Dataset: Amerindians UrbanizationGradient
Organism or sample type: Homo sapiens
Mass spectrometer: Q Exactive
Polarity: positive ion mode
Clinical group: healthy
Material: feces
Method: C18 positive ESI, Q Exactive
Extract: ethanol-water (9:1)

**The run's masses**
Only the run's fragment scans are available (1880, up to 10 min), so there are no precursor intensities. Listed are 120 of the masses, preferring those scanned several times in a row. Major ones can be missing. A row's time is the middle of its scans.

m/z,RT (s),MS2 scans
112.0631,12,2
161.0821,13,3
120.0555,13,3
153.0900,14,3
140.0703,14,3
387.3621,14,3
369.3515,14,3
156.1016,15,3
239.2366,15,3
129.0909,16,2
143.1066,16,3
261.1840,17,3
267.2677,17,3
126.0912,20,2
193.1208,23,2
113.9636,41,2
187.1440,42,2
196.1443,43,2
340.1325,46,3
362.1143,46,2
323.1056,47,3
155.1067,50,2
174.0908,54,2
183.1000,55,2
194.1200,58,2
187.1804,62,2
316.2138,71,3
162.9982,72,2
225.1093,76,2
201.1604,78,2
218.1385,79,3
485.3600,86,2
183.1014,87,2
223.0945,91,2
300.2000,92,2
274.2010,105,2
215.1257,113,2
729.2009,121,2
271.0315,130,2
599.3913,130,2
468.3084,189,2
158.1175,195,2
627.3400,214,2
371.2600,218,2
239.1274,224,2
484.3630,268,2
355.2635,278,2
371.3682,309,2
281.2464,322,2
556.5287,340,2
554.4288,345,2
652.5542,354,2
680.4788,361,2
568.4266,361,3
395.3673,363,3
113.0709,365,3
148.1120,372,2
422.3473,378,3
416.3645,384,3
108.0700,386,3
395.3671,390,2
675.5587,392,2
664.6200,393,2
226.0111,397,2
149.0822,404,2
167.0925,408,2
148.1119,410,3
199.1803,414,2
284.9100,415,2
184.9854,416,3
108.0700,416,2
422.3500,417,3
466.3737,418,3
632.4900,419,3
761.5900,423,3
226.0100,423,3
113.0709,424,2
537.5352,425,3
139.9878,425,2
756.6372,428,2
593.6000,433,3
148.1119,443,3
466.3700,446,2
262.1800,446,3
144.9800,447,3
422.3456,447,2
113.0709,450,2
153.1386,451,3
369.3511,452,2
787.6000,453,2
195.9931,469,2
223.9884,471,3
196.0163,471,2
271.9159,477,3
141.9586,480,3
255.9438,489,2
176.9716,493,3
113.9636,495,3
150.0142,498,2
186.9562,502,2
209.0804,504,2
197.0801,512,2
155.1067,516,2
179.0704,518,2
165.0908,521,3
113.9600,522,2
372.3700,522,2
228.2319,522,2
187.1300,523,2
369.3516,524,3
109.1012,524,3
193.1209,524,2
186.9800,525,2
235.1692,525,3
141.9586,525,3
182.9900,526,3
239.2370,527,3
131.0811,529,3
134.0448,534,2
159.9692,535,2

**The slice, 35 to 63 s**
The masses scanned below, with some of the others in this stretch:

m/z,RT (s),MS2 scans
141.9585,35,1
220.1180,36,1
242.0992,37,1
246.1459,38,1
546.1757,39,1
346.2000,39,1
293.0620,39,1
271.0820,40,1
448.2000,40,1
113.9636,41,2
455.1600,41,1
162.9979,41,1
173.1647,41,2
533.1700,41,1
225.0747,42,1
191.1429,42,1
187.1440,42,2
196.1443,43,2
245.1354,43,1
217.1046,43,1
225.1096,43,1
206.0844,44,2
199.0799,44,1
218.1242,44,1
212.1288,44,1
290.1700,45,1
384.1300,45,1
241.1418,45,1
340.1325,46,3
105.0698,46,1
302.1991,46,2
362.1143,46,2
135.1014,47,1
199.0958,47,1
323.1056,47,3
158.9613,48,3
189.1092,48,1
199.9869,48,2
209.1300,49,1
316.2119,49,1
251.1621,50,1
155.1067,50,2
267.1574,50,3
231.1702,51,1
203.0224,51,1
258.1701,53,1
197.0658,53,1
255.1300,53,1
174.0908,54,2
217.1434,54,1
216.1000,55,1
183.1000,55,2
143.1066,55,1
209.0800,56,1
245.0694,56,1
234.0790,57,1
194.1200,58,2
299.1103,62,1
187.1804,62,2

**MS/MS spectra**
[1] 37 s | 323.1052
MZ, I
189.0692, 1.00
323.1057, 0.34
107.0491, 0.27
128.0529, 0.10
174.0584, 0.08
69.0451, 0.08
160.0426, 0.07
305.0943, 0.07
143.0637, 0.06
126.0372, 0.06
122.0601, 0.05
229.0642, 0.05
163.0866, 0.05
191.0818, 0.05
C15H19N2O4S+; most likely C15H18N2O4S as [M+H]+. No structure assigned.
Peak assignments:
- 323.1057: C15H19N2O4S+ (precursor)
- 305.0943: C15H17N2O3S+ (H2O lost)
- 229.0642: C9H13N2O3S+ (C6H6O lost)
- 191.0818: C10H11N2O2+
- 189.0692: C7H13N2O2S+
- 174.0584: C7H12NO2S+
- 163.0866: C9H11N2O+
- 160.0426: C6H10NO2S+
- 143.0637: C6H11N2S+
- 128.0529: C6H10NS+
- 126.0372: C6H8NS+
- 122.0601: C7H8NO+
- 107.0491: C7H7O+
- 69.0451: C3H5N2+

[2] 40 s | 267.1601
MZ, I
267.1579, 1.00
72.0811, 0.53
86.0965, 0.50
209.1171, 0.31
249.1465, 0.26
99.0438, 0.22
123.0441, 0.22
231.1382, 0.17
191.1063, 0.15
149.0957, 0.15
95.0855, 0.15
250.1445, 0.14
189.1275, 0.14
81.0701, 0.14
Neutral losses: 2 H2O to 231.1382. By mass alone: 123.0441 C7H7O2+, 95.0855 C7H11+, 86.0965 C5H12N+, 81.0701 C6H9+, 72.0811 C4H10N+. Possible markers: 86.0965 (leucine or isoleucine immonium).

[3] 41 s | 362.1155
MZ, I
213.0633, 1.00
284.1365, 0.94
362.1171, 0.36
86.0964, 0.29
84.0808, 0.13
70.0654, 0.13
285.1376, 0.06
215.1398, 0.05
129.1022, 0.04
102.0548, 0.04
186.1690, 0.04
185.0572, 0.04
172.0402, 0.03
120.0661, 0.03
[M+Na]+ of C15H21N3O4S; best candidate, uncertain: CC1(C)SC(CNC(=O)C(N)c2ccc(O)cc2)NC1C(=O)O.
Chance of each structure for C15H21N3O4S [M+Na]+:
- 54% CC1(C)SC(CNC(=O)C(N)c2ccc(O)cc2)NC1C(=O)O
- 46% other
Peak assignments:
- 362.1171: C15H21N3NaO4S+ (precursor)
- 284.1365: C14H19N3NaO2+ (CH2O2S lost)
- 213.0633: C10H10N2NaO2+
- 129.1022: C6H13N2O+
- 102.0548: C4H8NO2+
- 86.0964: C5H12N+
- 84.0808: C5H10N+
- 70.0654: C4H8N+

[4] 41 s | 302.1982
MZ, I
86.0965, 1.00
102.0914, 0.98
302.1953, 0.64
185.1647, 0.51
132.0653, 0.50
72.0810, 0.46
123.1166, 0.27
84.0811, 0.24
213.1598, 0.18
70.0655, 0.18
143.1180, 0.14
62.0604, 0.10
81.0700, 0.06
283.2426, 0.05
By mass alone: 143.1180 C7H15N2O+, 123.1166 C9H15+, 102.0914 C5H12NO+, 86.0965 C5H12N+, 84.0811 C5H10N+, 81.0700 C6H9+, 72.0810 C4H10N+, 70.0655 C4H8N+, 62.0604 C2H8NO+. Possible markers: 86.0965 (leucine or isoleucine immonium), 84.0811 (lysine or pipecolate immonium), 70.0655 (proline immonium).

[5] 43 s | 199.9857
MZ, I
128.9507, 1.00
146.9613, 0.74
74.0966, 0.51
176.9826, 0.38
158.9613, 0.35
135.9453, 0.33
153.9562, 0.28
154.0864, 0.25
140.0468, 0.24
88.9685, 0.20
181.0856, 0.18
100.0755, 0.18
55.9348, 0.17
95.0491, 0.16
Likely inorganic or metal-containing ion.

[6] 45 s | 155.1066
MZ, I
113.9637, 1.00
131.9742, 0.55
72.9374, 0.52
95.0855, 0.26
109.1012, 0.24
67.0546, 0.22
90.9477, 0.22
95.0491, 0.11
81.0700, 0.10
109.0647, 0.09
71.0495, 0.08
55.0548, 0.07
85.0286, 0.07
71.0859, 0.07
C9H15O2+; most likely C9H14O2 as [M+H]+. No structure assigned. Much of the strong signal is not assigned to this ion.

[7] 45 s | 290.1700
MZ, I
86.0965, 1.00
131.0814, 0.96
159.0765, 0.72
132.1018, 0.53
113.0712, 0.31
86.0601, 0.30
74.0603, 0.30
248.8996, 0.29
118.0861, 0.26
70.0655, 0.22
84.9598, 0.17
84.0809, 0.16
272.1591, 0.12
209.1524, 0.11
C12H24N3O5+; most likely C12H23N3O5 as [M+H]+. No structure assigned.
Chance of each structure for C12H23N3O5 [M+H]+:
- 14% Gly-Thr-Leu, CC(C)CC(NC(=O)C(NC(=O)CN)C(C)O)C(=O)O
- 3% Gly-Thr-Ile, CCC(C)C(NC(=O)C(NC(=O)CN)C(C)O)C(=O)O
- 83% other
Peak assignments:
- 272.1591: C12H22N3O4+ (H2O lost)
- 209.1524: C11H19N3O+•
- 159.0765: C6H11N2O3+
- 132.1018: C6H14NO2+
- 131.0814: C5H11N2O2+
- 118.0861: C5H12NO2+
- 113.0712: C5H9N2O+
- 86.0965: C5H12N+
- 86.0601: C4H8NO+
- 84.0809: C5H10N+
- 74.0603: C3H8NO+
- 70.0655: C4H8N+

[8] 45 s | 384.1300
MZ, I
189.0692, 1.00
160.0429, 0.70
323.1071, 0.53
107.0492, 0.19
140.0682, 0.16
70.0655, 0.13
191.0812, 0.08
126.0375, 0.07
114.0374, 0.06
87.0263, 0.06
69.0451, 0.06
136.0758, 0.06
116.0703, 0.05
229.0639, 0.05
By mass alone: 136.0758 C8H10NO+, 116.0703 C5H10NO2+, 107.0492 C7H7O+, 70.0655 C4H8N+, 69.0451 C3H5N2+.

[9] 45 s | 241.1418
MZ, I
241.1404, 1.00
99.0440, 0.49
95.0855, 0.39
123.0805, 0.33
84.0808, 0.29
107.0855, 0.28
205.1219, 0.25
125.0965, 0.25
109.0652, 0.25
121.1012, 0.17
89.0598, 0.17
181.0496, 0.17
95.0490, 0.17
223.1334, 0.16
Neutral losses: 2 H2O to 205.1219. By mass alone: 123.0805 C8H11O+, 121.1012 C9H13+, 107.0855 C8H11+, 95.0855 C7H11+, 89.0598 C4H9O2+, 84.0808 C5H10N+. Possible markers: 89.0598 (polyethylene glycol unit), 84.0808 (lysine or pipecolate immonium).

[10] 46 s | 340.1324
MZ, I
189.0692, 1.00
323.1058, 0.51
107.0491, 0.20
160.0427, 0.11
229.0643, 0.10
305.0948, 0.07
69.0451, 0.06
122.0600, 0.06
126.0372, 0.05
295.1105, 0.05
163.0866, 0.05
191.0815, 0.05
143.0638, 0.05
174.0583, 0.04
Comes out with scan 3, and the two masses fit one molecule, C15H21N3O4S, as [M+Na]+ there and [M+H]+ here. [M+H]+ of C15H21N3O4S, probably CC1(C)SC(CNC(=O)C(N)c2ccc(O)cc2)NC1C(=O)O.
Chance of each structure for C15H21N3O4S [M+H]+:
- 73% CC1(C)SC(CNC(=O)C(N)c2ccc(O)cc2)NC1C(=O)O
- 27% other
Peak assignments:
- 323.1058: C15H19N2O4S+ (NH3 lost)
- 305.0948: C15H17N2O3S+ (H2O + NH3 lost)
- 295.1105: C14H19N2O3S+ (CH3NO lost)
- 229.0643: C9H13N2O3S+
- 191.0815: C10H11N2O2+
- 189.0692: C7H13N2O2S+
- 174.0583: C7H12NO2S+
- 163.0866: C9H11N2O+
- 160.0427: C6H10NO2S+
- 143.0638: C6H11N2S+
- 126.0372: C6H8NS+
- 122.0600: C7H8NO+
- 107.0491: C7H7O+
- 69.0451: C3H5N2+

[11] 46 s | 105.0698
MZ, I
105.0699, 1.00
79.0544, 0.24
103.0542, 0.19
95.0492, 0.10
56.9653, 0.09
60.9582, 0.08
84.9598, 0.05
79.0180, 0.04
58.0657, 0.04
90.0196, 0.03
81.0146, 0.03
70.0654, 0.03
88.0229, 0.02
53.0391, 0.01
By mass alone: 103.0542 C8H7+, 79.0544 C6H7+, 53.0391 C4H5+.

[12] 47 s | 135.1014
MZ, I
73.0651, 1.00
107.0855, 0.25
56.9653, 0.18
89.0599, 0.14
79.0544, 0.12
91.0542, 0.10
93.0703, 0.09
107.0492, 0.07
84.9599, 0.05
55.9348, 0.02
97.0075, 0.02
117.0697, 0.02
[M+H]+ of C6H14O3; best candidate, uncertain: 2-(2-Ethoxyethoxy)ethanol, CCOCCOCCO. This scan alone may not settle the call.
Chance of each structure for C6H14O3 [M+H]+:
- 64% 2-(2-Ethoxyethoxy)ethanol, CCOCCOCCO
- 3% 2-(1-ethoxyethoxy)ethanol, CCOC(C)OCCO
- 33% other
Peak assignments:
- 89.0599: C4H9O2+ (C2H6O lost)
- 73.0651: C4H9O+ (C2H6O2 lost)

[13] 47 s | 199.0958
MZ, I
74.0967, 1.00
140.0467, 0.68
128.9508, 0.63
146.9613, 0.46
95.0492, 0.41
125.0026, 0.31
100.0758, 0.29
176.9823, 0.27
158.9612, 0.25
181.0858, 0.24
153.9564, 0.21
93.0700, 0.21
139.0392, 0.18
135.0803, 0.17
Composition C10H15O4+; not identified further. This scan alone may not settle the call. Much of the strong signal is not assigned to this ion.

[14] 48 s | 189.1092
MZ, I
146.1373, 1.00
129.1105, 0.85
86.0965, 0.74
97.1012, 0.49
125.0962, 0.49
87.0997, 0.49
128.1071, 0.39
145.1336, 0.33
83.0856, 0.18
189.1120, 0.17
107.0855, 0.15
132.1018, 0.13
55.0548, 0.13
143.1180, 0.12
By mass alone: 143.1180 C7H15N2O+, 86.0965 C5H12N+. Possible markers: 86.0965 (leucine or isoleucine immonium).

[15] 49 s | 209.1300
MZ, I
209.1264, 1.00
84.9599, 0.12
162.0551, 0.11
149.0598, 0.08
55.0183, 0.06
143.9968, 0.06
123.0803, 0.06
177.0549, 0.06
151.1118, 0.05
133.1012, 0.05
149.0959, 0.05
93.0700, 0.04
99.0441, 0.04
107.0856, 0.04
By mass alone: 151.1118 C10H15O+, 133.1012 C10H13+, 107.0856 C8H11+, 93.0700 C7H9+, 55.0183 C3H3O+.

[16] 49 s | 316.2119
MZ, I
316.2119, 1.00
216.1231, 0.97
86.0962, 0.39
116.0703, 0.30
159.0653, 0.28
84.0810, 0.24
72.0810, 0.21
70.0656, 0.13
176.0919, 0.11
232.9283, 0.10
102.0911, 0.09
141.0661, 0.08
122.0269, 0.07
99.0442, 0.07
[M+H]+ of C16H29NO5; best candidate, uncertain: COC(=O)CCC(=O)OCCN1C(C)(C)CC(O)CC1(C)C.
Chance of each structure for C16H29NO5 [M+H]+:
- 52% COC(=O)CCC(=O)OCCN1C(C)(C)CC(O)CC1(C)C
- 4% C=C(CC(=O)OC)OOCCN1C(C)(C)CC(O)CC1(C)C
- 44% other
Peak assignments:
- 316.2119: C16H30NO5+ (precursor)
- 216.1231: C10H18NO4+
- 176.0919: C7H14NO4+
- 159.0653: C7H11O4+
- 116.0703: C5H10NO2+
- 102.0911: C5H12NO+
- 99.0442: C5H7O2+
- 86.0962: C5H12N+
- 84.0810: C5H10N+
- 72.0810: C4H10N+
- 70.0656: C4H8N+

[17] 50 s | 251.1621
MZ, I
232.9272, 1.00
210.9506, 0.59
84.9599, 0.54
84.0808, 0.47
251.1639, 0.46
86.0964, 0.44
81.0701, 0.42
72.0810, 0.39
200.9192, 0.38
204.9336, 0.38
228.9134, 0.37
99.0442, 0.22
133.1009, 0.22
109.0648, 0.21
By mass alone: 133.1009 C10H13+, 99.0442 C5H7O2+, 86.0964 C5H12N+, 84.0808 C5H10N+, 81.0701 C6H9+, 72.0810 C4H10N+. Possible markers: 86.0964 (leucine or isoleucine immonium), 84.0808 (lysine or pipecolate immonium).

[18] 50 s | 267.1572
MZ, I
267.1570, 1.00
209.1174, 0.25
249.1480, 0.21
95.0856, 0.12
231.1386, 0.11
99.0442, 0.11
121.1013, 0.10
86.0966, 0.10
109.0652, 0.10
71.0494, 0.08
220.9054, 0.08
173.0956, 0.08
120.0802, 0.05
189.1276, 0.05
Neutral losses: H2O to 249.1480. By mass alone: 121.1013 C9H13+, 120.0802 C8H10N+, 99.0442 C5H7O2+, 95.0856 C7H11+, 86.0966 C5H12N+, 71.0494 C4H7O+. Possible markers: 120.0802 (phenylalanine immonium), 86.0966 (leucine or isoleucine immonium).

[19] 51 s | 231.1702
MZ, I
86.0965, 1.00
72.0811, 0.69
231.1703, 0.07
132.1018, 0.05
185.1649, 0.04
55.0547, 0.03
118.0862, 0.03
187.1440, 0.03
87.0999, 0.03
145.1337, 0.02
Tentatively ValylIsoleucine, CCC(C)C(NC(=O)C(N)C(C)C)C(=O)O or a related isomer (C11H22N2O3, [M+H]+).
Peak assignments:
- 231.1703: C11H23N2O3+ (precursor)
- 185.1649: C10H21N2O+ (CH2O2 lost)
- 132.1018: C6H14NO2+ (C5H9NO lost)
- 86.0965: C5H12N+
- 72.0811: C4H10N+

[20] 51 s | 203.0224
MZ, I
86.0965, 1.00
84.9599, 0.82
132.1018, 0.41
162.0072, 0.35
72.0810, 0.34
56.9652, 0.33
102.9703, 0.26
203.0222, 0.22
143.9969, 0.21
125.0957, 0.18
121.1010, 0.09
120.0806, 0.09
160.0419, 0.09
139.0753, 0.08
Neutral losses: C6H10O4 to 56.9652.

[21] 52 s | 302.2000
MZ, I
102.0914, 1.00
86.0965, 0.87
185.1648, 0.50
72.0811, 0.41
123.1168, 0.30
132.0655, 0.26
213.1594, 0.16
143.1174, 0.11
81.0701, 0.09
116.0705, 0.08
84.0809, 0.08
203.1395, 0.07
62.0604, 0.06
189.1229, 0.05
By mass alone: 123.1168 C9H15+, 102.0914 C5H12NO+, 86.0965 C5H12N+, 84.0809 C5H10N+, 81.0701 C6H9+, 72.0811 C4H10N+, 62.0604 C2H8NO+. Possible markers: 86.0965 (leucine or isoleucine immonium).

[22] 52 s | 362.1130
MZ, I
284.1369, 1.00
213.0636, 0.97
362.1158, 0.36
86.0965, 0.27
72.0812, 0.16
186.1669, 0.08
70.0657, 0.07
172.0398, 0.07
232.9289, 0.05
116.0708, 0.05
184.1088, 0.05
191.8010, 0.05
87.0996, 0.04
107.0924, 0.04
Comes out with scan 10, and the two masses fit one molecule, C15H21N3O4S, as [M+H]+ there and [M+Na]+ here. [M+Na]+ of C15H21N3O4S; best candidate, uncertain: CC1(C)SC(CNC(=O)C(N)c2ccc(O)cc2)NC1C(=O)O.
Chance of each structure for C15H21N3O4S [M+Na]+:
- 53% CC1(C)SC(CNC(=O)C(N)c2ccc(O)cc2)NC1C(=O)O
- 47% other
Peak assignments:
- 362.1158: C15H21N3NaO4S+ (precursor)
- 284.1369: C14H19N3NaO2+ (CH2O2S lost)
- 213.0636: C10H10N2NaO2+
- 116.0708: C5H10NO2+
- 86.0965: C5H12N+
- 72.0812: C4H10N+
- 70.0657: C4H8N+

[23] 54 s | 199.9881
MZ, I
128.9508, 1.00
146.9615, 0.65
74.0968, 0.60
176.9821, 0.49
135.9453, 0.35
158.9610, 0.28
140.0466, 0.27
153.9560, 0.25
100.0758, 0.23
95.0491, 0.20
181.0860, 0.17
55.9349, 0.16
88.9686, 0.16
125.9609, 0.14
Likely inorganic or metal-containing ion.

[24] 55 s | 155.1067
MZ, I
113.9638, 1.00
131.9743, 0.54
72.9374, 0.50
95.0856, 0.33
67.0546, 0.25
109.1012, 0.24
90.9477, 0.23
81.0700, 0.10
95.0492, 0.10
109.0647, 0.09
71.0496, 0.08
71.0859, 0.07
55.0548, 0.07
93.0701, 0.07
C9H15O2+; most likely C9H14O2 as [M+H]+. No structure assigned. Much of the strong signal is not assigned to this ion.

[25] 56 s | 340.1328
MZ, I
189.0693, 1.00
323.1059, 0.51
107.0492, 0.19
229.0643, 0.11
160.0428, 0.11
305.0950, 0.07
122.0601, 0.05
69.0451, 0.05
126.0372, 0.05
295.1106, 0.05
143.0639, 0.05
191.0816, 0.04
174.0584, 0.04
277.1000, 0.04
This mass peaks at the same time as that of scan 3, and the two masses fit one molecule, C15H21N3O4S, as [M+Na]+ there and [M+H]+ here. [M+H]+ of C15H21N3O4S, probably CC1(C)SC(CNC(=O)C(N)c2ccc(O)cc2)NC1C(=O)O.
Chance of each structure for C15H21N3O4S [M+H]+:
- 73% CC1(C)SC(CNC(=O)C(N)c2ccc(O)cc2)NC1C(=O)O
- 27% other
Peak assignments:
- 323.1059: C15H19N2O4S+ (NH3 lost)
- 305.0950: C15H17N2O3S+ (H2O + NH3 lost)
- 295.1106: C14H19N2O3S+ (CH3NO lost)
- 229.0643: C9H13N2O3S+
- 191.0816: C10H11N2O2+
- 189.0693: C7H13N2O2S+
- 160.0428: C6H10NO2S+
- 143.0639: C6H11N2S+
- 126.0372: C6H8NS+
- 122.0601: C7H8NO+
- 107.0492: C7H7O+
- 69.0451: C3H5N2+

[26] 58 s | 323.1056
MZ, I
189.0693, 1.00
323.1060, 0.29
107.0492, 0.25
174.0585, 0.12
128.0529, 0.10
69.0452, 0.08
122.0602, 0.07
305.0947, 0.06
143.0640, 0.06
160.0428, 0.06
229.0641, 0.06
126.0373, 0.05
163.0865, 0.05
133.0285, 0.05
This mass peaks at the same time as that of scan 10, and together they fit one molecule, C15H21N3O4S, as [M+H]+ there and [M+H-NH3]+ here. The ion is then C15H19N2O4S+.
Peak assignments:
- 323.1060: C15H19N2O4S+ (precursor)
- 305.0947: C15H17N2O3S+ (H2O lost)
- 229.0641: C9H13N2O3S+ (C6H6O lost)
- 189.0693: C7H13N2O2S+
- 174.0585: C7H12NO2S+
- 163.0865: C9H11N2O+
- 160.0428: C6H10NO2S+
- 143.0640: C6H11N2S+
- 133.0285: C8H5O2+
- 128.0529: C6H10NS+
- 126.0373: C6H8NS+
- 122.0602: C7H8NO+
- 107.0492: C7H7O+
- 69.0452: C3H5N2+

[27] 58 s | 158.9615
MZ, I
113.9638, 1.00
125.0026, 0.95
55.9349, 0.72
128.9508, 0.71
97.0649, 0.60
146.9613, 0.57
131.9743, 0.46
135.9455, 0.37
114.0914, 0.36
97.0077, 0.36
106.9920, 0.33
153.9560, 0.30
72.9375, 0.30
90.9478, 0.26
Likely salt cluster ion.

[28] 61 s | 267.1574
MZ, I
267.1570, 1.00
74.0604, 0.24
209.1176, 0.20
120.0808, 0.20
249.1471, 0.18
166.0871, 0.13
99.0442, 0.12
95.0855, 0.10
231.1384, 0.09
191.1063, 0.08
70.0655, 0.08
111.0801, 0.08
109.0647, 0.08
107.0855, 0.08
Neutral losses: H2O to 249.1471. By mass alone: 120.0808 C8H10N+, 107.0855 C8H11+, 99.0442 C5H7O2+, 95.0855 C7H11+, 74.0604 C3H8NO+, 70.0655 C4H8N+. Possible markers: 120.0808 (phenylalanine immonium), 70.0655 (proline immonium).

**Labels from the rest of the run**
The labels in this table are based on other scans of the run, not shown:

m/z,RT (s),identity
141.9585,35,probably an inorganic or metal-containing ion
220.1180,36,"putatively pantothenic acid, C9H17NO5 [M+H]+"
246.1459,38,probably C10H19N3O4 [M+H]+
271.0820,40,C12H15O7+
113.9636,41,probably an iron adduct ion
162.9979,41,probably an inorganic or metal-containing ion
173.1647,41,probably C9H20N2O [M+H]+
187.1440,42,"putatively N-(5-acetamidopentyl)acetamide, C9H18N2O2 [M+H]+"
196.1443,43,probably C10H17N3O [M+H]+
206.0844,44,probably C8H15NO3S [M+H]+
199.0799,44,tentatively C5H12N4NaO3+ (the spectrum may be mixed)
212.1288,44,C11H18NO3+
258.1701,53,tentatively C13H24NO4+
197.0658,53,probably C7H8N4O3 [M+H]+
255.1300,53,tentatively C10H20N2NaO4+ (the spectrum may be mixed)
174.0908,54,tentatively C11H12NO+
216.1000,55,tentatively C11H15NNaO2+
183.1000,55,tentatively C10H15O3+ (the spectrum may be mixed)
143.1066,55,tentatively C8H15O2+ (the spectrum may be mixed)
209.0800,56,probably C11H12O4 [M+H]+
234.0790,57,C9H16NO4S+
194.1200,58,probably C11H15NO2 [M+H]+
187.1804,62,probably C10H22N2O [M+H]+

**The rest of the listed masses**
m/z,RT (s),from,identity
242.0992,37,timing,probably [M+Na]+ of the molecule that gives 220.1180 (putatively pantothenic acid)
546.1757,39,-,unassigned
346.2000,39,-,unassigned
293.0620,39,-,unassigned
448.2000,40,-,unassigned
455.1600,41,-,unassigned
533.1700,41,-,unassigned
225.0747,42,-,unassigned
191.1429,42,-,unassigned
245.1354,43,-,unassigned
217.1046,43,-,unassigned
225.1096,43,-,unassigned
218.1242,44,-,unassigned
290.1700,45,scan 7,probably C12H23N3O5 [M+H]+
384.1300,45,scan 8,unassigned
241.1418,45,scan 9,unassigned
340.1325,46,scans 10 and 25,"likely CC1(C)SC(CNC(=O)C(N)c2ccc(O)cc2)NC1C(=O)O, C15H21N3O4S [M+H]+"
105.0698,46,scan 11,unassigned
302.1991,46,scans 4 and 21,unassigned
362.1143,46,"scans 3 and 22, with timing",probably [M+Na]+ of the molecule that gives 340.1325 (likely CC1(C)SC(CNC(=O)C(N)c2ccc(O)cc2)NC1C(=O)O)
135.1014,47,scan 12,"tentatively 2-(2-Ethoxyethoxy)ethanol, C6H14O3 [M+H]+, usually a lab contaminant"
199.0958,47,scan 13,probably C10H15O4+ (the spectrum may be mixed)
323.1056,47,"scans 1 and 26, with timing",probably [M+H-NH3]+ of the molecule that gives 340.1325 (likely CC1(C)SC(CNC(=O)C(N)c2ccc(O)cc2)NC1C(=O)O)
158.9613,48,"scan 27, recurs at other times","probably a salt cluster ion (perhaps background, or a peak's tail)"
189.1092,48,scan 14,unassigned
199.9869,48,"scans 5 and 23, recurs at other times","probably an inorganic or metal-containing ion (perhaps background, or a peak's tail)"
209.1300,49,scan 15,unassigned
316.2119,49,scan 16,"tentatively COC(=O)CCC(=O)OCCN1C(C)(C)CC(O)CC1(C)C, C16H29NO5 [M+H]+, usually a lab contaminant"
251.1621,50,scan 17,unassigned
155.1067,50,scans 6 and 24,probably C9H14O2 [M+H]+ (the spectrum may be mixed)
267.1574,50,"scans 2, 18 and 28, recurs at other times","unassigned (perhaps background, or a peak's tail)"
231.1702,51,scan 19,"tentatively ValylIsoleucine or an isomer, C11H22N2O3 [M+H]+"
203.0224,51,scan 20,unassigned
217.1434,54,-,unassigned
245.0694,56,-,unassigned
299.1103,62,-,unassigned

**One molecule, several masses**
- At 36 s, 2 masses probably come from one molecule, putatively pantothenic acid (C9H17NO5): 220.1180 [M+H]+ and 242.0992 [M+Na]+.
- At 46 s, 3 masses probably come from one molecule, likely CC1(C)SC(CNC(=O)C(N)c2ccc(O)cc2)NC1C(=O)O (C15H21N3O4S): 340.1325 [M+H]+, 362.1143 [M+Na]+ and 323.1056 [M+H-NH3]+.